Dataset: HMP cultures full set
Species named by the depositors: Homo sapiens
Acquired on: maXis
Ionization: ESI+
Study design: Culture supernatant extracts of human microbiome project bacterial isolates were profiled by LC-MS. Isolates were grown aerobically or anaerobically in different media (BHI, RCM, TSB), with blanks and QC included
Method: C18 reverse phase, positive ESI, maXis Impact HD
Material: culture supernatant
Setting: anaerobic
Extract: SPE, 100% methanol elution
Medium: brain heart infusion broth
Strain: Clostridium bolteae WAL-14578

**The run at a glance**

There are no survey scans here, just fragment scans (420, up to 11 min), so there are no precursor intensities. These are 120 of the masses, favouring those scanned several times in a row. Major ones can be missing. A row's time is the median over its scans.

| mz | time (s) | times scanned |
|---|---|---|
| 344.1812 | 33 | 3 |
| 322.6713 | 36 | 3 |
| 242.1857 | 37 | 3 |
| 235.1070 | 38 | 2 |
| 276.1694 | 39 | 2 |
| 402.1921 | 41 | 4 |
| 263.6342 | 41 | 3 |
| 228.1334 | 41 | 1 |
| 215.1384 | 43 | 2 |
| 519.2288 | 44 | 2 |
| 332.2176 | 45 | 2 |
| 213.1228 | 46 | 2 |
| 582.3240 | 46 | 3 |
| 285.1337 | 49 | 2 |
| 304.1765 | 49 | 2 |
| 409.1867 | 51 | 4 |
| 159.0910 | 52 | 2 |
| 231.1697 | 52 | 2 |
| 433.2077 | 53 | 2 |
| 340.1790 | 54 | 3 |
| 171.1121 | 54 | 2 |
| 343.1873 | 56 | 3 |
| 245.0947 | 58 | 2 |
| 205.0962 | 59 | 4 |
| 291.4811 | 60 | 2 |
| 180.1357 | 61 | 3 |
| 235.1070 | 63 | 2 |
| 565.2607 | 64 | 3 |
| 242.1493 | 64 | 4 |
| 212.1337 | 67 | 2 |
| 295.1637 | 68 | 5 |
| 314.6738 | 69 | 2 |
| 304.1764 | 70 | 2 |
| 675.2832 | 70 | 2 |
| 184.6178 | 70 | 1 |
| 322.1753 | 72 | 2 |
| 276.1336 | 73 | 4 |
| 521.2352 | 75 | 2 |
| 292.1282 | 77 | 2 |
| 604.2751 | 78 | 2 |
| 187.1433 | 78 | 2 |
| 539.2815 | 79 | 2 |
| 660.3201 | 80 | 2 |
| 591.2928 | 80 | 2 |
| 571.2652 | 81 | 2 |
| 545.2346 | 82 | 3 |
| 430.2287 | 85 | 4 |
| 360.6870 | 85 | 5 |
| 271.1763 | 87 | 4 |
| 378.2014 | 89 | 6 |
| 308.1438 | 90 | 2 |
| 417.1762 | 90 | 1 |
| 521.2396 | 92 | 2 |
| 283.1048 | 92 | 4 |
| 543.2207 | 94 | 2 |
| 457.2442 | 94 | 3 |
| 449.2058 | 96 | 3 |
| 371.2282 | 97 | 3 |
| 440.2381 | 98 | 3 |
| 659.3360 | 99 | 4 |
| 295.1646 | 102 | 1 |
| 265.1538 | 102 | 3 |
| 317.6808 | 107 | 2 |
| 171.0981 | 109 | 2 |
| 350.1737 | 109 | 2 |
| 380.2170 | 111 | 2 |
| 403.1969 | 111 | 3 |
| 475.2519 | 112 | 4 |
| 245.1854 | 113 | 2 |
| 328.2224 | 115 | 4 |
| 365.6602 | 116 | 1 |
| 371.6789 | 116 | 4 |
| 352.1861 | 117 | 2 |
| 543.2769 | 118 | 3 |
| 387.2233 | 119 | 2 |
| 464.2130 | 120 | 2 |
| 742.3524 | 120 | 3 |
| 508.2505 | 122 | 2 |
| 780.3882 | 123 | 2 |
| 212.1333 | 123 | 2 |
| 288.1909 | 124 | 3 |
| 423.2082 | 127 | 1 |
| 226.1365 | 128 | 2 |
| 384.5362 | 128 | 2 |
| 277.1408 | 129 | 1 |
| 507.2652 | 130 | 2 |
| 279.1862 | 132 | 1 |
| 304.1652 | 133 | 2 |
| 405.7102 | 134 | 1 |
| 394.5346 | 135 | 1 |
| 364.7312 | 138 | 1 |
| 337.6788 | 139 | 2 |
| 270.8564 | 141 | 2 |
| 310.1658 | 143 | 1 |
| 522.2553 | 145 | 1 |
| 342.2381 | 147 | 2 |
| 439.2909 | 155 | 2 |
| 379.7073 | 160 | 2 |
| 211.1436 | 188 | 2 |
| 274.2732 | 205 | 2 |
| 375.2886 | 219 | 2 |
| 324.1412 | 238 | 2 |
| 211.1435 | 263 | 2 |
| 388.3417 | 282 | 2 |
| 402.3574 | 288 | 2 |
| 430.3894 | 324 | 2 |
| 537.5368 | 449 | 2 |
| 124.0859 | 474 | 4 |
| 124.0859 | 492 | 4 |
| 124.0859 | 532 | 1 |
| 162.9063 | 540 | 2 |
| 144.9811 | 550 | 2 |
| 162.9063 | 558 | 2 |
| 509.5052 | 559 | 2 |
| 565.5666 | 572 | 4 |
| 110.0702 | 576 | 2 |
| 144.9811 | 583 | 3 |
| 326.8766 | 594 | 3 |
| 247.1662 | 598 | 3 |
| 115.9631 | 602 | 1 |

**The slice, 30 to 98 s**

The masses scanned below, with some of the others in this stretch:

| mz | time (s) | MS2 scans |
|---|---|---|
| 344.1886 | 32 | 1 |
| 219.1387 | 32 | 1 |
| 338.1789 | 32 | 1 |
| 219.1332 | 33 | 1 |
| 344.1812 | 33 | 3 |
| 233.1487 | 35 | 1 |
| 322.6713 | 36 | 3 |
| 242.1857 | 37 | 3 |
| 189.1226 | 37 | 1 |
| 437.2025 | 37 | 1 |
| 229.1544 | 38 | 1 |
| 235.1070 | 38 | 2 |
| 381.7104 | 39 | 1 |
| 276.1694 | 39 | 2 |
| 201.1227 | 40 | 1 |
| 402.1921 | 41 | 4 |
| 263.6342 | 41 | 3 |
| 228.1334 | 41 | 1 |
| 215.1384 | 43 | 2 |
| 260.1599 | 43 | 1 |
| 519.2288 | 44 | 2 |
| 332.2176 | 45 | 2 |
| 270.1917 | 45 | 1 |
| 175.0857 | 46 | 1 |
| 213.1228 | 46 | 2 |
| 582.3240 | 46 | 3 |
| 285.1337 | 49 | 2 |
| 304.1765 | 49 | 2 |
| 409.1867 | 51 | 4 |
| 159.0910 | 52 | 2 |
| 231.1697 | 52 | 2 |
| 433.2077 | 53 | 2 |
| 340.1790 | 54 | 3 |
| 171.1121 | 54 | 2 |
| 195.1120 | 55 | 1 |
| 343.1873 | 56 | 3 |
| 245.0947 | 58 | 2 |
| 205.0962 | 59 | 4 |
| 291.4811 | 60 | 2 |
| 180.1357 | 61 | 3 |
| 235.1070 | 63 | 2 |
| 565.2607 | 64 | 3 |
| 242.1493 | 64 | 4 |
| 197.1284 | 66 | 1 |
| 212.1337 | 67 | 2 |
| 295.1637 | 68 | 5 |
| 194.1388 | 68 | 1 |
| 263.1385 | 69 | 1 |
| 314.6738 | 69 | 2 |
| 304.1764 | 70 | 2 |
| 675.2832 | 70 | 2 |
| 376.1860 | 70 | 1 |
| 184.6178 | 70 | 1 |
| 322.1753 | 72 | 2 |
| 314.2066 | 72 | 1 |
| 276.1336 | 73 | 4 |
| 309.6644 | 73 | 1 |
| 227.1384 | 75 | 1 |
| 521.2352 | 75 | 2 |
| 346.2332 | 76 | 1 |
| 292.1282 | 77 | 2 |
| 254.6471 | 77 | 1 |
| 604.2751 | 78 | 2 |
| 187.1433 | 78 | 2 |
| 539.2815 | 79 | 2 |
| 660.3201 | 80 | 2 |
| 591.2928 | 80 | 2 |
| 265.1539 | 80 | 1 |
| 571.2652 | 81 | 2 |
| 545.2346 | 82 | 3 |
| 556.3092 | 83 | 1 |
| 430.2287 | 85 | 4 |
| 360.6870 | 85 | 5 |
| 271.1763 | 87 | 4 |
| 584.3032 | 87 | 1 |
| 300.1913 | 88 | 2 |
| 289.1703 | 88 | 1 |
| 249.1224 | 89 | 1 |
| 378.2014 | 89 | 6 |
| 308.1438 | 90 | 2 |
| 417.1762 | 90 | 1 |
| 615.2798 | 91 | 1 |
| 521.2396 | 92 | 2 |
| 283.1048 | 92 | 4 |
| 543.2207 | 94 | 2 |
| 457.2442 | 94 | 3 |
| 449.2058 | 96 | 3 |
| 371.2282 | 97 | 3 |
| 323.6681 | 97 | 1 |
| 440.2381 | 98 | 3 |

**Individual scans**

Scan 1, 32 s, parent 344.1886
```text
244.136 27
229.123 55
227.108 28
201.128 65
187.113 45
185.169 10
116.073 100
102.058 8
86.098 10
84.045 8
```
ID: By mass alone: 84.045 C4H6NO+.

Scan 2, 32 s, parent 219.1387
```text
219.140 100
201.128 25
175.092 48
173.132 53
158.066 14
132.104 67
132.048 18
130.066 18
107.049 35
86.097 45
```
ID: Neutral losses: H2O to 201.128, CH2O2 to 173.132. By mass alone: 173.132 C13H17+.

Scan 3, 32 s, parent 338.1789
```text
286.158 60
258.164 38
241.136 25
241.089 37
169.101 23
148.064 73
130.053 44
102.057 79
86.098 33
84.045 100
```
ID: By mass alone: 84.045 C4H6NO+. Possible markers: 84.045 (glutamate or glutamine fragment).

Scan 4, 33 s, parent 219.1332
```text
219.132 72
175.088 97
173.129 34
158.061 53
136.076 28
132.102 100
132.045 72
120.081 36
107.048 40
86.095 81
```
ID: Tentatively Serylleucine, CC(C)CC(NC(=O)C(N)CO)C(=O)O or a related isomer (C9H18N2O4, [M+H]+).

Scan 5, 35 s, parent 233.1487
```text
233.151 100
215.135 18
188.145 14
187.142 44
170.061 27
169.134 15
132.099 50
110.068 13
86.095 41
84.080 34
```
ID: C10H21N2O4+; most likely C10H20N2O4 as [M+H]+. No structure assigned.

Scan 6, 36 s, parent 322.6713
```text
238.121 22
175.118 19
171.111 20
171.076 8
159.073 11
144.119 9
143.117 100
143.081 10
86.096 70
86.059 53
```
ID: By mass alone: 86.096 C5H12N+, 86.059 C4H8NO+. Possible markers: 86.096 (leucine or isoleucine immonium).

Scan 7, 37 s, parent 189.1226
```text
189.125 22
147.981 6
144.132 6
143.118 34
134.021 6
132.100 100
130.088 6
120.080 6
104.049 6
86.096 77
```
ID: C8H17N2O3+; most likely C8H16N2O3 as [M+H]+. No structure assigned. This scan alone may not settle the call. Estimated probability 0.93.
Peak assignments:
86.096 C5H12N+ (loss of C3H5NO3)
104.049 C7H6N+
143.118 C7H15N2O+ (loss of CH2O2)
189.125 C8H17N2O3+ precursor

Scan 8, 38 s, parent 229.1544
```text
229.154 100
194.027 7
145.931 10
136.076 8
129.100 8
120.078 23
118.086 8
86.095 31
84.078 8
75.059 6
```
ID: Best ion formula, uncertain: C11H21N2O3+.

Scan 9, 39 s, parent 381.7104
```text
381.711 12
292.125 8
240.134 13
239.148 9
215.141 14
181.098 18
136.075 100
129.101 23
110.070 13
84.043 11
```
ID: Not annotated.

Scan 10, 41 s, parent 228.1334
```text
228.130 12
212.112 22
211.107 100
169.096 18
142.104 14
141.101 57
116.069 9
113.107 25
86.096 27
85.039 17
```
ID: C10H18N3O3+; most likely C10H17N3O3 as [M+H]+. No structure assigned. Estimated probability 0.85.
Peak assignments:
85.039 C3H5N2O+ (loss of C7H13NO2)
86.096 C5H12N+ (loss of C5H6N2O3)
113.107 C6H13N2+ (loss of C4H5NO3)
141.101 C7H13N2O+ (loss of C3H5NO2)
169.096 C8H13N2O2+ (loss of C2H5NO)
211.107 C10H15N2O3+ (loss of NH3)
Chance of each structure for C10H17N3O3 [M+H]+:
Cordycedipeptide A, CCC(C)C1NC(=O)C(CC(N)=O)NC1=O 0.39
CC(C)CC1NC(=O)C(CC(N)=O)NC1=O 0.20
none of these 0.41

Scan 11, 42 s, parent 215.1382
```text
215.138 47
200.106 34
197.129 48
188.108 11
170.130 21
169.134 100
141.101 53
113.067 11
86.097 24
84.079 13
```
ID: C10H19N2O3+; most likely C10H18N2O3 as [M+H]+. No structure assigned. Estimated probability 0.78.
Peak assignments:
84.079 C5H10N+ (loss of C5H9NO3)
86.097 C5H12N+ (loss of C5H7NO3)
141.101 C7H13N2O+ (loss of C3H6O2)
169.134 C9H17N2O+ (loss of CH2O2)
197.129 C10H17N2O2+ (loss of H2O)
215.138 C10H19N2O3+ precursor

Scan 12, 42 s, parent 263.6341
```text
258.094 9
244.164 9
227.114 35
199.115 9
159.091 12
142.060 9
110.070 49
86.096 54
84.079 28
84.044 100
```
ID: Unassigned.

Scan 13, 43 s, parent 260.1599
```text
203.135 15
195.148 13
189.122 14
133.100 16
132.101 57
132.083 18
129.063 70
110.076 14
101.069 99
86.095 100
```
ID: C11H22N3O4+; most likely C11H21N3O4 as [M+H]+. No structure assigned. Estimated probability 0.81.
Peak assignments:
86.095 C5H12N+ (loss of C6H10N2O4)
101.069 C4H9N2O+ (loss of C7H13NO3)
132.101 C6H14NO2+ (loss of C5H8N2O2)
133.100 C10H13+
189.122 C8H17N2O3+ (loss of C3H5NO)

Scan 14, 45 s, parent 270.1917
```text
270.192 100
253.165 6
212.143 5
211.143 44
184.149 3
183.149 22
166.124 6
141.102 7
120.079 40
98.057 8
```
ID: Best ion formula, uncertain: C12H24N5O2+. This scan alone may not settle the call. Estimated probability 0.73.
Peak assignments:
141.102 C7H13N2O+ (loss of C5H11N3O)
183.149 C10H19N2O+ (loss of C2H5N3O)
211.143 C11H19N2O2+ (loss of CH5N3)
253.165 C12H21N4O2+ (loss of NH3)
270.192 C12H24N5O2+ precursor
Chance of each structure for C12H23N5O2 [M+H]+:
cyclo(L-Leu-Arg), CC(C)CC1NC(=O)C(CCCNC(=N)N)NC1=O 0.24
CCC(C)C1NC(=O)C(CCCNC(=N)N)NC1=O (in silico) 0.03
none of these 0.73

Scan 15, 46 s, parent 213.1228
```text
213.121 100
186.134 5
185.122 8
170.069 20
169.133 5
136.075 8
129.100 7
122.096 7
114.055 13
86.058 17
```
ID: C10H17N2O3+; most likely C10H16N2O3 as [M+H]+. No structure assigned.

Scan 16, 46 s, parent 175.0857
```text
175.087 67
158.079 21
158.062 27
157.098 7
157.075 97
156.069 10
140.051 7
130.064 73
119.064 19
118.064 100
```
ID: C10H11N2O+; most likely C10H10N2O as [M+H]+. No structure assigned. This scan alone may not settle the call. Estimated probability 0.89.
Peak assignments:
118.064 C8H8N+ (loss of C2H3NO)
130.064 C9H8N+ (loss of CH3NO)
157.075 C10H9N2+ (loss of H2O)
175.087 C10H11N2O+ precursor
Chance of each structure for C10H10N2O [M+H]+:
2-amino-1-(1H-indol-3-yl)ethanone, NCC(=O)c1c[nH]c2ccccc12 0.28
none of these 0.72

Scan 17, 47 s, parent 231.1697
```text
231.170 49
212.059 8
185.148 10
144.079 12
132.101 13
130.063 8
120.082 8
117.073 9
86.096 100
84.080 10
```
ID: C11H23N2O3+; most likely C11H22N2O3 as [M+H]+. No structure assigned. Estimated probability 0.86. Class: Carboxylic acids and derivatives.
Peak assignments:
84.080 C5H10N+ (loss of C6H13NO3)
86.096 C5H12N+ (loss of C6H11NO3)
132.101 C6H14NO2+ (loss of C5H9NO)
231.170 C11H23N2O3+ precursor

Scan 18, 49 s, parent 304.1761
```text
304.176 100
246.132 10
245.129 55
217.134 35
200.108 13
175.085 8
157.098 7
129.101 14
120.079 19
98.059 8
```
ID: Likely N=C(N)NCCCC1NC(=O)C(Cc2ccccc2)NC1=O or a close isomer (C15H21N5O2, [M+H]+). Estimated probability 0.72.
Peak assignments:
175.085 C10H11N2O+ (loss of C5H11N3O)
217.134 C13H17N2O+ (loss of C2H5N3O)
245.129 C14H17N2O2+ (loss of CH5N3)
304.176 C15H22N5O2+ precursor

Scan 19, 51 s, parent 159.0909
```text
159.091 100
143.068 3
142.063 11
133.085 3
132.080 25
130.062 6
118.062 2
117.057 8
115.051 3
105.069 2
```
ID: C10H11N2+; most likely C10H10N2 as [M+H]+. No structure assigned. This scan alone may not settle the call. Estimated probability 0.88.
Peak assignments:
105.069 C8H9+ (loss of C2H2N2)
117.057 C8H7N+•
132.080 C9H10N+ (loss of HCN)
159.091 C10H11N2+ precursor
Chance of each structure for C10H10N2 [M+H]+:
1,2,3,4-tetrahydropyrrolo[2,3-b]indole, c1ccc2c3c([nH]c2c1)NCC3 0.35
3-(aziridin-2-yl)-1H-indole, c1ccc2c(C3CN3)c[nH]c2c1 0.13
2-(1H-indol-3-yl)ethanimine, N=CCc1c[nH]c2ccccc12 0.07
none of these 0.45

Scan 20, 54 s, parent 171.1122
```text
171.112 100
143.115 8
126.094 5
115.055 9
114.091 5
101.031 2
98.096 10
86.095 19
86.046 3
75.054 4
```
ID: The ion is C8H15N2O2+. This scan alone may not settle the call.

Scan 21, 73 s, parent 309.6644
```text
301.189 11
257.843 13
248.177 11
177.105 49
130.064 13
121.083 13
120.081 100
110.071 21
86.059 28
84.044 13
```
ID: By mass alone: 86.059 C4H8NO+, 84.044 C4H6NO+.

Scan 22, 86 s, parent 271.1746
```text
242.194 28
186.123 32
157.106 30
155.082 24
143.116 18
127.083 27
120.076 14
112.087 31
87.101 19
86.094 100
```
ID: Best ion formula, uncertain: C12H23N4O3+. This scan alone may not settle the call. Some main peaks are unassigned, so the spectrum may be mixed.

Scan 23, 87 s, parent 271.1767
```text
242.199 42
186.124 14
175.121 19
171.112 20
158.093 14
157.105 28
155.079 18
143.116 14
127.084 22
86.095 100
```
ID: The ion is C12H23N4O3+. This scan alone may not settle the call. Some main peaks are unassigned, so the spectrum may be mixed.

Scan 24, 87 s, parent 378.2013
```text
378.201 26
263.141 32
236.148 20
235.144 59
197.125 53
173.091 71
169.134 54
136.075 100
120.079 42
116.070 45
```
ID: Tentatively Tyr-Val-Pro, CC(C)C(NC(=O)C(N)Cc1ccc(O)cc1)C(=O)N1CCCC1C(=O)O or a related isomer (C19H27N3O5, [M+H]+). Estimated probability 0.63.
Peak assignments:
116.070 C5H10NO2+
136.075 C8H10NO+
169.134 C9H17N2O+
173.091 C7H13N2O3+
235.144 C13H19N2O2+ (loss of C6H9NO3)
263.141 C17H17N3+•
378.201 C19H28N3O5+ precursor

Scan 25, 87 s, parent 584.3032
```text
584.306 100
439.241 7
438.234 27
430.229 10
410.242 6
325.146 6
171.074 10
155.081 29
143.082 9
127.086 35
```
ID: C25H42N7O9+; most likely C25H41N7O9 as [M+H]+. No structure assigned. Estimated probability 0.77.
Peak assignments:
127.086 C6H11N2O+
143.082 C6H11N2O2+
155.081 C7H11N2O2+
171.074 C5H9N5O2+•
325.146 C9H21N6O7+
430.229 C18H32N5O7+ (loss of C7H10N2O2)
438.234 C20H32N5O6+ (loss of C5H10N2O3)
584.306 C25H42N7O9+ precursor

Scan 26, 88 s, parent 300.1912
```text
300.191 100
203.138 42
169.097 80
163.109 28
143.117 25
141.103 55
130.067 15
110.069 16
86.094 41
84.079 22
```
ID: Best ion formula, uncertain: C14H26N3O4+. Estimated probability 0.61.
Peak assignments:
141.103 C7H13N2O+ (loss of C7H13NO3)
143.117 C7H15N2O+ (loss of C7H11NO3)
163.109 C9H13N3+•
169.097 C8H13N2O2+ (loss of C6H13NO2)
203.138 C9H19N2O3+ (loss of C5H7NO)
300.191 C14H26N3O4+ precursor

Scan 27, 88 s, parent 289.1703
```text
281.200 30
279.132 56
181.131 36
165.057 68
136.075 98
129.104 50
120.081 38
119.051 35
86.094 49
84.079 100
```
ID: No annotation.

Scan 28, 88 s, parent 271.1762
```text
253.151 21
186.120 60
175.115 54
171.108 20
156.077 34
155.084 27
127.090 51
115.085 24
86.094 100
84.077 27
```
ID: The ion is C12H23N4O3+. This scan alone may not settle the call. Some main peaks are unassigned, so the spectrum may be mixed.

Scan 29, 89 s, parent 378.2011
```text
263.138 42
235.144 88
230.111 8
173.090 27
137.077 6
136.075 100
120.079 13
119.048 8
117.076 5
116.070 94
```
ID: Tentatively Tyr-Val-Pro, CC(C)C(NC(=O)C(N)Cc1ccc(O)cc1)C(=O)N1CCCC1C(=O)O or a related isomer (C19H27N3O5, [M+H]+). Estimated probability 0.68.
Peak assignments:
116.070 C5H10NO2+
119.048 C8H7O+
136.075 C8H10NO+
173.090 C7H13N2O3+
230.111 C9H16N3O4+ (loss of C10H12O)
235.144 C13H19N2O2+ (loss of C6H9NO3)
263.138 C14H19N2O3+ (loss of C5H9NO2)

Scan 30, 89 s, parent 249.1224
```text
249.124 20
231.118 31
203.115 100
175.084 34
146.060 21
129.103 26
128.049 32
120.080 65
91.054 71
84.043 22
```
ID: Best ion formula, uncertain: C13H17N2O3+.

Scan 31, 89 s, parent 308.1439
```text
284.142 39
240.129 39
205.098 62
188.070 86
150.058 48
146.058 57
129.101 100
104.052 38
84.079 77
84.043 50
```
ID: By mass alone: 84.079 C5H10N+. Possible markers: 84.079 (lysine or pipecolate immonium).

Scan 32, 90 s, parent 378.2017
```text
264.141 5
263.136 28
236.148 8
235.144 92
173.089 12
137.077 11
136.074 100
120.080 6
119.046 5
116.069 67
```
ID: Tentatively Tyr-Val-Pro, CC(C)C(NC(=O)C(N)Cc1ccc(O)cc1)C(=O)N1CCCC1C(=O)O or a related isomer (C19H27N3O5, [M+H]+). Estimated probability 0.70.
Peak assignments:
116.069 C5H10NO2+
136.074 C8H10NO+
235.144 C13H19N2O2+ (loss of C6H9NO3)
263.136 C14H19N2O3+ (loss of C5H9NO2)

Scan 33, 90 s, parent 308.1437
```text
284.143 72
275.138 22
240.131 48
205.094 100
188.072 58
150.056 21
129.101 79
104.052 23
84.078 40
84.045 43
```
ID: By mass alone: 84.045 C4H6NO+. Possible markers: 84.045 (glutamate or glutamine fragment).

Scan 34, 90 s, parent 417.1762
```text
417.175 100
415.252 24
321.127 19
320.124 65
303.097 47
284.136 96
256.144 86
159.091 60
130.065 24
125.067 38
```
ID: Likely O=C(O)CC(NC(=O)C(Cc1c[nH]c2ccccc12)NC(=O)C1CCCN1)C(=O)O or a close isomer (C20H24N4O6, [M+H]+). Estimated probability 0.75.
Peak assignments:
130.065 C9H8N+
159.091 C10H11N2+
256.144 C15H18N3O+ (loss of C5H7NO5)
303.097 C15H15N2O5+ (loss of C5H10N2O)
320.124 C15H18N3O5+ (loss of C5H7NO)
417.175 C20H25N4O6+ precursor

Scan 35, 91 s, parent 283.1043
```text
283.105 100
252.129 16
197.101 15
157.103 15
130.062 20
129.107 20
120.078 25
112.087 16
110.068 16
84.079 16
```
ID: The ion is C14H16N2NaO3+. This ion alone may not settle the call.

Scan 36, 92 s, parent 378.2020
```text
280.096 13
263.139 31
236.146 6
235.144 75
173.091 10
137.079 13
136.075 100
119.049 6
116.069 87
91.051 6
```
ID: C19H28N3O5+; most likely C19H27N3O5 as [M+H]+. No structure assigned. Estimated probability 0.94.
Peak assignments:
116.069 C5H10NO2+
119.049 C8H7O+
136.075 C8H10NO+
173.091 C7H13N2O3+
235.144 C13H19N2O2+ (loss of C6H9NO3)
263.139 C14H19N2O3+ (loss of C5H9NO2)
Chance of each structure for C19H27N3O5 [M+H]+:
Val-Tyr-Pro, CC(C)C(N)C(=O)NC(Cc1ccc(O)cc1)C(=O)N1CCCC1C(=O)O 0.27
Tyr-Val-Pro, CC(C)C(NC(=O)C(N)Cc1ccc(O)cc1)C(=O)N1CCCC1C(=O)O 0.20
none of these 0.53

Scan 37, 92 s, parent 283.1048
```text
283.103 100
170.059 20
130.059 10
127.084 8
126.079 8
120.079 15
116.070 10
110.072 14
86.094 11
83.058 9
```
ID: Tentatively cyclo(tyrosyl-prolyl), O=C1NC(Cc2ccc(O)cc2)C(=O)N2CCCC12 or a related isomer (C14H16N2O3, [M+Na]+). This ion alone may not settle the call. Estimated probability 0.52.
Peak assignments:
83.058 C2H8N2Na+
116.070 C5H10NO2+ (loss of C9H6NNaO)
170.059 C11H8NO+ (loss of C3H8NNaO2)
283.103 C14H16N2NaO3+ precursor

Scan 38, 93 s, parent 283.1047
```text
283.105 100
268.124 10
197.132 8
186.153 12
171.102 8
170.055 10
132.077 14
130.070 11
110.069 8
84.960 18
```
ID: The ion is C14H16N2NaO3+. This ion alone may not settle the call.

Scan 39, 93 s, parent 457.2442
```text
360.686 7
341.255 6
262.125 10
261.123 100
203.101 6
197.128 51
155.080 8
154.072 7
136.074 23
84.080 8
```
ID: Tentatively Mabetailiamide, CC(C)C1NC(=O)C2CCCN2C(=O)C(Cc2ccc(O)cc2)NC(=O)C2CCCN2C1=O or a related isomer (C24H32N4O5, [M+H]+). Estimated probability 0.57.
Peak assignments:
84.080 C5H10N+
136.074 C8H10NO+
155.080 C7H11N2O2+
197.128 C10H17N2O2+
203.101 C8H15N2O4+
261.123 C14H17N2O3+ (loss of C10H16N2O2)
341.255 C22H33N2O+ (loss of C2N2O4)

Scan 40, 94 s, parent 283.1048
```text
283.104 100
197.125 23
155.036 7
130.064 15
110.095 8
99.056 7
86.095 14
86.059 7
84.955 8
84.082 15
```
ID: The ion is C14H16N2NaO3+. This ion alone may not settle the call.

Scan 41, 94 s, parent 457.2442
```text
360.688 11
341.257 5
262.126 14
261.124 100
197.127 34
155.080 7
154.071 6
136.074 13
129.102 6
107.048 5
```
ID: Tentatively Mabetailiamide, CC(C)C1NC(=O)C2CCCN2C(=O)C(Cc2ccc(O)cc2)NC(=O)C2CCCN2C1=O or a related isomer (C24H32N4O5, [M+H]+). Estimated probability 0.58. Class: Carboxylic acids and derivatives.
Peak assignments:
154.071 C4H12NO5+
197.127 C10H17N2O2+
261.124 C14H17N2O3+ (loss of C10H16N2O2)
341.257 C22H33N2O+ (loss of C2N2O4)

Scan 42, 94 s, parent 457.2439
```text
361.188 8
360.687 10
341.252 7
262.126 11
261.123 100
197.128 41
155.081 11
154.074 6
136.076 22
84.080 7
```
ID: Tentatively Mabetailiamide, CC(C)C1NC(=O)C2CCCN2C(=O)C(Cc2ccc(O)cc2)NC(=O)C2CCCN2C1=O or a related isomer (C24H32N4O5, [M+H]+). Estimated probability 0.57.
Peak assignments:
84.080 C5H10N+
136.076 C8H10NO+
155.081 C7H11N2O2+
197.128 C10H17N2O2+
261.123 C14H17N2O3+ (loss of C10H16N2O2)

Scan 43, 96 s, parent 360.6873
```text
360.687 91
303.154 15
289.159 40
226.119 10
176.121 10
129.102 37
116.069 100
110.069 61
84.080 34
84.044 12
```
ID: By mass alone: 84.080 C5H10N+. Possible markers: 84.080 (lysine or pipecolate immonium).

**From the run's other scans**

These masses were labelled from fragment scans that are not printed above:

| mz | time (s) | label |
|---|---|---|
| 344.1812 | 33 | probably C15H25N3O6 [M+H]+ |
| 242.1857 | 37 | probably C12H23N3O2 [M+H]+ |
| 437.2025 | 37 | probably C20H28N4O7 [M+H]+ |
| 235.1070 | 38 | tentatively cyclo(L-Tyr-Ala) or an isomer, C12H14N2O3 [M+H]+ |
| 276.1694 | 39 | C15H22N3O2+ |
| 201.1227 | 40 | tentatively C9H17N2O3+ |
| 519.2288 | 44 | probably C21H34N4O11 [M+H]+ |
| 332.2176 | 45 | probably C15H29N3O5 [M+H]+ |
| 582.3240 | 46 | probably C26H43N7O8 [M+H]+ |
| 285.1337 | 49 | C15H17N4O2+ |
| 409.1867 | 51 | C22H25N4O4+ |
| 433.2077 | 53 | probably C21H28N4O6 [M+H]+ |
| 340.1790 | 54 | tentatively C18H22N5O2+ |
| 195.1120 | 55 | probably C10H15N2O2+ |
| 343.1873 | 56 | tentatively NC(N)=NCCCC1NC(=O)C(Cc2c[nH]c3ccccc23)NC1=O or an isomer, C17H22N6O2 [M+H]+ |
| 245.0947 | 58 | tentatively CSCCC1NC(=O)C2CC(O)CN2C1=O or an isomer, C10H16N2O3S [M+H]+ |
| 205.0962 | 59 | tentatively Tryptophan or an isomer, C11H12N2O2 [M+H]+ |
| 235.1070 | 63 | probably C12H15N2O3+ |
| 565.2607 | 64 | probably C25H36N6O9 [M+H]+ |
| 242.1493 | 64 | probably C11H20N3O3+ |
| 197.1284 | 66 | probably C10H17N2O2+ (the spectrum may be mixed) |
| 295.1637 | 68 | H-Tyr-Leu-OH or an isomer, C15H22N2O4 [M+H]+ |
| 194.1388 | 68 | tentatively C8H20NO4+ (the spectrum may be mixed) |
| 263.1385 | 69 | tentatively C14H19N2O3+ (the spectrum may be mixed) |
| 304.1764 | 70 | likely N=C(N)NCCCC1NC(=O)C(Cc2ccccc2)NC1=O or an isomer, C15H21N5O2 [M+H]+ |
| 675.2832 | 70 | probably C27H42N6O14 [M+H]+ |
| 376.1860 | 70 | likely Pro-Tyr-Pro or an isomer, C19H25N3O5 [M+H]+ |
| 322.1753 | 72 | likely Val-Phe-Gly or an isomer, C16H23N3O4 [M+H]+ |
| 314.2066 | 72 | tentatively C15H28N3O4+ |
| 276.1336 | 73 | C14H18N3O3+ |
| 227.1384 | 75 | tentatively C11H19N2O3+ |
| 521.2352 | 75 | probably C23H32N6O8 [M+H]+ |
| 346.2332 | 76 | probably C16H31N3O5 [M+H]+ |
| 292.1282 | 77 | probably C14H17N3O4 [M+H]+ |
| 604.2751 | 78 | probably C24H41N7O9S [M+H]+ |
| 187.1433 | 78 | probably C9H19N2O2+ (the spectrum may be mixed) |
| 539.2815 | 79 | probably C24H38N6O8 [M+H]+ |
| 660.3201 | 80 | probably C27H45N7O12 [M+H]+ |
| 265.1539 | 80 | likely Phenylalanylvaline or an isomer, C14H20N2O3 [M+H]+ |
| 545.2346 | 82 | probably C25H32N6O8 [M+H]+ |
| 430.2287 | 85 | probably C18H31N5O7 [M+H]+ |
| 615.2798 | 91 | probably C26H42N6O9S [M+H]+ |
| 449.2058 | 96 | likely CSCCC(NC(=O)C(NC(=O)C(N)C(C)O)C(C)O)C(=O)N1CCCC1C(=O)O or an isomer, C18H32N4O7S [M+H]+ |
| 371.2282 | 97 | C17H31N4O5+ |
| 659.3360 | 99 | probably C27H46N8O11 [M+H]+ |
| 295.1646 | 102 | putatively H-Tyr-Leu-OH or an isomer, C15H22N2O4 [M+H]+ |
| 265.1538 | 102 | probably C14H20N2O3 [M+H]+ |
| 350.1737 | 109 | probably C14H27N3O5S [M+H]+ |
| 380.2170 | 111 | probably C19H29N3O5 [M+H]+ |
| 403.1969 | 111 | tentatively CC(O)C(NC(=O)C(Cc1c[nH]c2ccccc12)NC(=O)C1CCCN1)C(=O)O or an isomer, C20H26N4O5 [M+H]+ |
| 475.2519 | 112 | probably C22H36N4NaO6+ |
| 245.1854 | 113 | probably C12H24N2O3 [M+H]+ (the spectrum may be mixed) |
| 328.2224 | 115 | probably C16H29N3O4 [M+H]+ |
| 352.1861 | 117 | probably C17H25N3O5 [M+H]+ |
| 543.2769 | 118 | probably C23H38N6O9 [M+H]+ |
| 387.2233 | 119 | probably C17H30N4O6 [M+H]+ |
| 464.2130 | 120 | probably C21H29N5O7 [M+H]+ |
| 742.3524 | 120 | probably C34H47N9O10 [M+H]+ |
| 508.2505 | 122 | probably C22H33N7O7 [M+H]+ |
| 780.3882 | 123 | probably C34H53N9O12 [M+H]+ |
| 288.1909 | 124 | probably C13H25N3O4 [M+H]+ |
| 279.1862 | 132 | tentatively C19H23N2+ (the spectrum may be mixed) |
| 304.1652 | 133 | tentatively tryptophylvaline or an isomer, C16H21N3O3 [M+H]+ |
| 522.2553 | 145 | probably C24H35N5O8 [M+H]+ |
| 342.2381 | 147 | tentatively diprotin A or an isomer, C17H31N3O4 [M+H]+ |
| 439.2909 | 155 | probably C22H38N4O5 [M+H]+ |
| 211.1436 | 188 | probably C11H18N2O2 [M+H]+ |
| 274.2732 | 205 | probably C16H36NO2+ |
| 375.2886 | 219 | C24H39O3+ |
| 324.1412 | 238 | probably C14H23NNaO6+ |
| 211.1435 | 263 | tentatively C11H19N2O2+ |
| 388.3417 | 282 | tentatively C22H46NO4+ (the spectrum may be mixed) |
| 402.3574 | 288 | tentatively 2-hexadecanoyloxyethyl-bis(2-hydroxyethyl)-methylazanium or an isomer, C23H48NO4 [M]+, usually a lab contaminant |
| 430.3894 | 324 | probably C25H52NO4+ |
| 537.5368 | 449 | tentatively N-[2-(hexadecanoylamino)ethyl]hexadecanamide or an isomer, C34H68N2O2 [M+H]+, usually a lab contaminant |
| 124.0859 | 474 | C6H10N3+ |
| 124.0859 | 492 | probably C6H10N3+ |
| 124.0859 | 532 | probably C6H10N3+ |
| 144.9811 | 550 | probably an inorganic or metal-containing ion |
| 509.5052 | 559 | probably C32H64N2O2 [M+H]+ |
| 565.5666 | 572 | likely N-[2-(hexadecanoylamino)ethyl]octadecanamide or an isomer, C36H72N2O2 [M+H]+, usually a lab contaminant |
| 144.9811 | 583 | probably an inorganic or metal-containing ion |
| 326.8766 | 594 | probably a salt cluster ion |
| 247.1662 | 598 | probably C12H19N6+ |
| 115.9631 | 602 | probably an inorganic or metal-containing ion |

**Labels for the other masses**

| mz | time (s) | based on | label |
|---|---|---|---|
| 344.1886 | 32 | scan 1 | unlabelled |
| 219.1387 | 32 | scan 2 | unlabelled |
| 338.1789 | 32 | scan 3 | unlabelled |
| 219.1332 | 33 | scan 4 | tentatively Serylleucine or an isomer, C9H18N2O4 [M+H]+ |
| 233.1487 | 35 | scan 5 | probably C10H20N2O4 [M+H]+ |
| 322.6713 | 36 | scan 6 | unlabelled |
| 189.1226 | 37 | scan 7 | probably C8H16N2O3 [M+H]+ |
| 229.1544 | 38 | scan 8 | tentatively C11H21N2O3+ |
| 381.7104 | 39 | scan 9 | unlabelled |
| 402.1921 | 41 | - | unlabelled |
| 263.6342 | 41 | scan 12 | unlabelled |
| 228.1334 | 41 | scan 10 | probably C10H17N3O3 [M+H]+ |
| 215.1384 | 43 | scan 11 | probably C10H18N2O3 [M+H]+ |
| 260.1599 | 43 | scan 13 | probably C11H21N3O4 [M+H]+ |
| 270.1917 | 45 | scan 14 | tentatively C12H24N5O2+ |
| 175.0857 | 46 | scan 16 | probably C10H10N2O [M+H]+ |
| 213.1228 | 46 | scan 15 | probably C10H16N2O3 [M+H]+ |
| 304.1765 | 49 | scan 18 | likely N=C(N)NCCCC1NC(=O)C(Cc2ccccc2)NC1=O or an isomer, C15H21N5O2 [M+H]+ |
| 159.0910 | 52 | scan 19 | probably C10H10N2 [M+H]+ |
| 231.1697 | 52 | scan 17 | probably C11H22N2O3 [M+H]+ |
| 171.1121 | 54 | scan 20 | probably C8H15N2O2+ |
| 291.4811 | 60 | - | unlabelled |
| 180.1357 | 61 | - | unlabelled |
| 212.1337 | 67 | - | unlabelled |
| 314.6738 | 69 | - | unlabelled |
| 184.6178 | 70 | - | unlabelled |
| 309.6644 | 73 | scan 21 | unlabelled |
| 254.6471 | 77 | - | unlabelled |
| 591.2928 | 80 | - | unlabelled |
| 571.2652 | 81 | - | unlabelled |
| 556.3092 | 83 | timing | probably [M+NH4]+ of the molecule that gives 539.2815 (C24H38N6O8) |
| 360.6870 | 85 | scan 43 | unlabelled |
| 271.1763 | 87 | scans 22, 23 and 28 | tentatively C12H23N4O3+ (the spectrum may be mixed) |
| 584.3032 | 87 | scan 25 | probably C25H41N7O9 [M+H]+ |
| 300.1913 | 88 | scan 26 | tentatively C14H26N3O4+ |
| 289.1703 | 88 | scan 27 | unlabelled |
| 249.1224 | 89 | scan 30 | tentatively C13H17N2O3+ |
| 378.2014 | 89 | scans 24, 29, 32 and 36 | tentatively Tyr-Val-Pro or an isomer, C19H27N3O5 [M+H]+ |
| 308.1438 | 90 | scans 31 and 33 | unlabelled |
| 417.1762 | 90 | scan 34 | likely O=C(O)CC(NC(=O)C(Cc1c[nH]c2ccccc12)NC(=O)C1CCCN1)C(=O)O or an isomer, C20H24N4O6 [M+H]+ |
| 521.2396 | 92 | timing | probably [2M+H]+ of the molecule that gives 283.1048 (tentatively cyclo(tyrosyl-prolyl) or an isomer) |
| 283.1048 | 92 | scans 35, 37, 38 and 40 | tentatively cyclo(tyrosyl-prolyl) or an isomer, C14H16N2O3 [M+Na]+ |
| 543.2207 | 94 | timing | probably [2M+Na]+ of the molecule that gives 283.1048 (tentatively cyclo(tyrosyl-prolyl) or an isomer) |
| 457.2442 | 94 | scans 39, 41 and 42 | tentatively Mabetailiamide or an isomer, C24H32N4O5 [M+H]+ |
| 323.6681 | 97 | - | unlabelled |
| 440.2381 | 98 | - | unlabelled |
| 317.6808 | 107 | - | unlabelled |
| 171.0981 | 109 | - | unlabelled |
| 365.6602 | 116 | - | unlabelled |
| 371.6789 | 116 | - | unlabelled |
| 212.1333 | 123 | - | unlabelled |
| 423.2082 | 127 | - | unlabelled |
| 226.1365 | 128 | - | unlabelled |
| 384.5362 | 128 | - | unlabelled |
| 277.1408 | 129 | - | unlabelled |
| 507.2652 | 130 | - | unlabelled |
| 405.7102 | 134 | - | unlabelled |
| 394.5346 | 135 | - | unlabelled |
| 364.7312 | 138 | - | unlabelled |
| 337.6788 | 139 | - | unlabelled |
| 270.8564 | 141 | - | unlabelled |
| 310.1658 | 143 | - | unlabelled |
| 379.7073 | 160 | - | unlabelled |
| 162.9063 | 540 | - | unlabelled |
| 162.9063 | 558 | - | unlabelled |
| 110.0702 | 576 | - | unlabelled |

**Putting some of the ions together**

- At 79 s, 2 masses probably come from one molecule, C24H38N6O8: 539.2815 [M+H]+ and 556.3092 [M+NH4]+.
- At 92 s, 3 masses probably come from one molecule, tentatively cyclo(tyrosyl-prolyl) or an isomer (C14H16N2O3): 283.1048 [M+Na]+, 521.2396 [2M+H]+ and 543.2207 [2M+Na]+.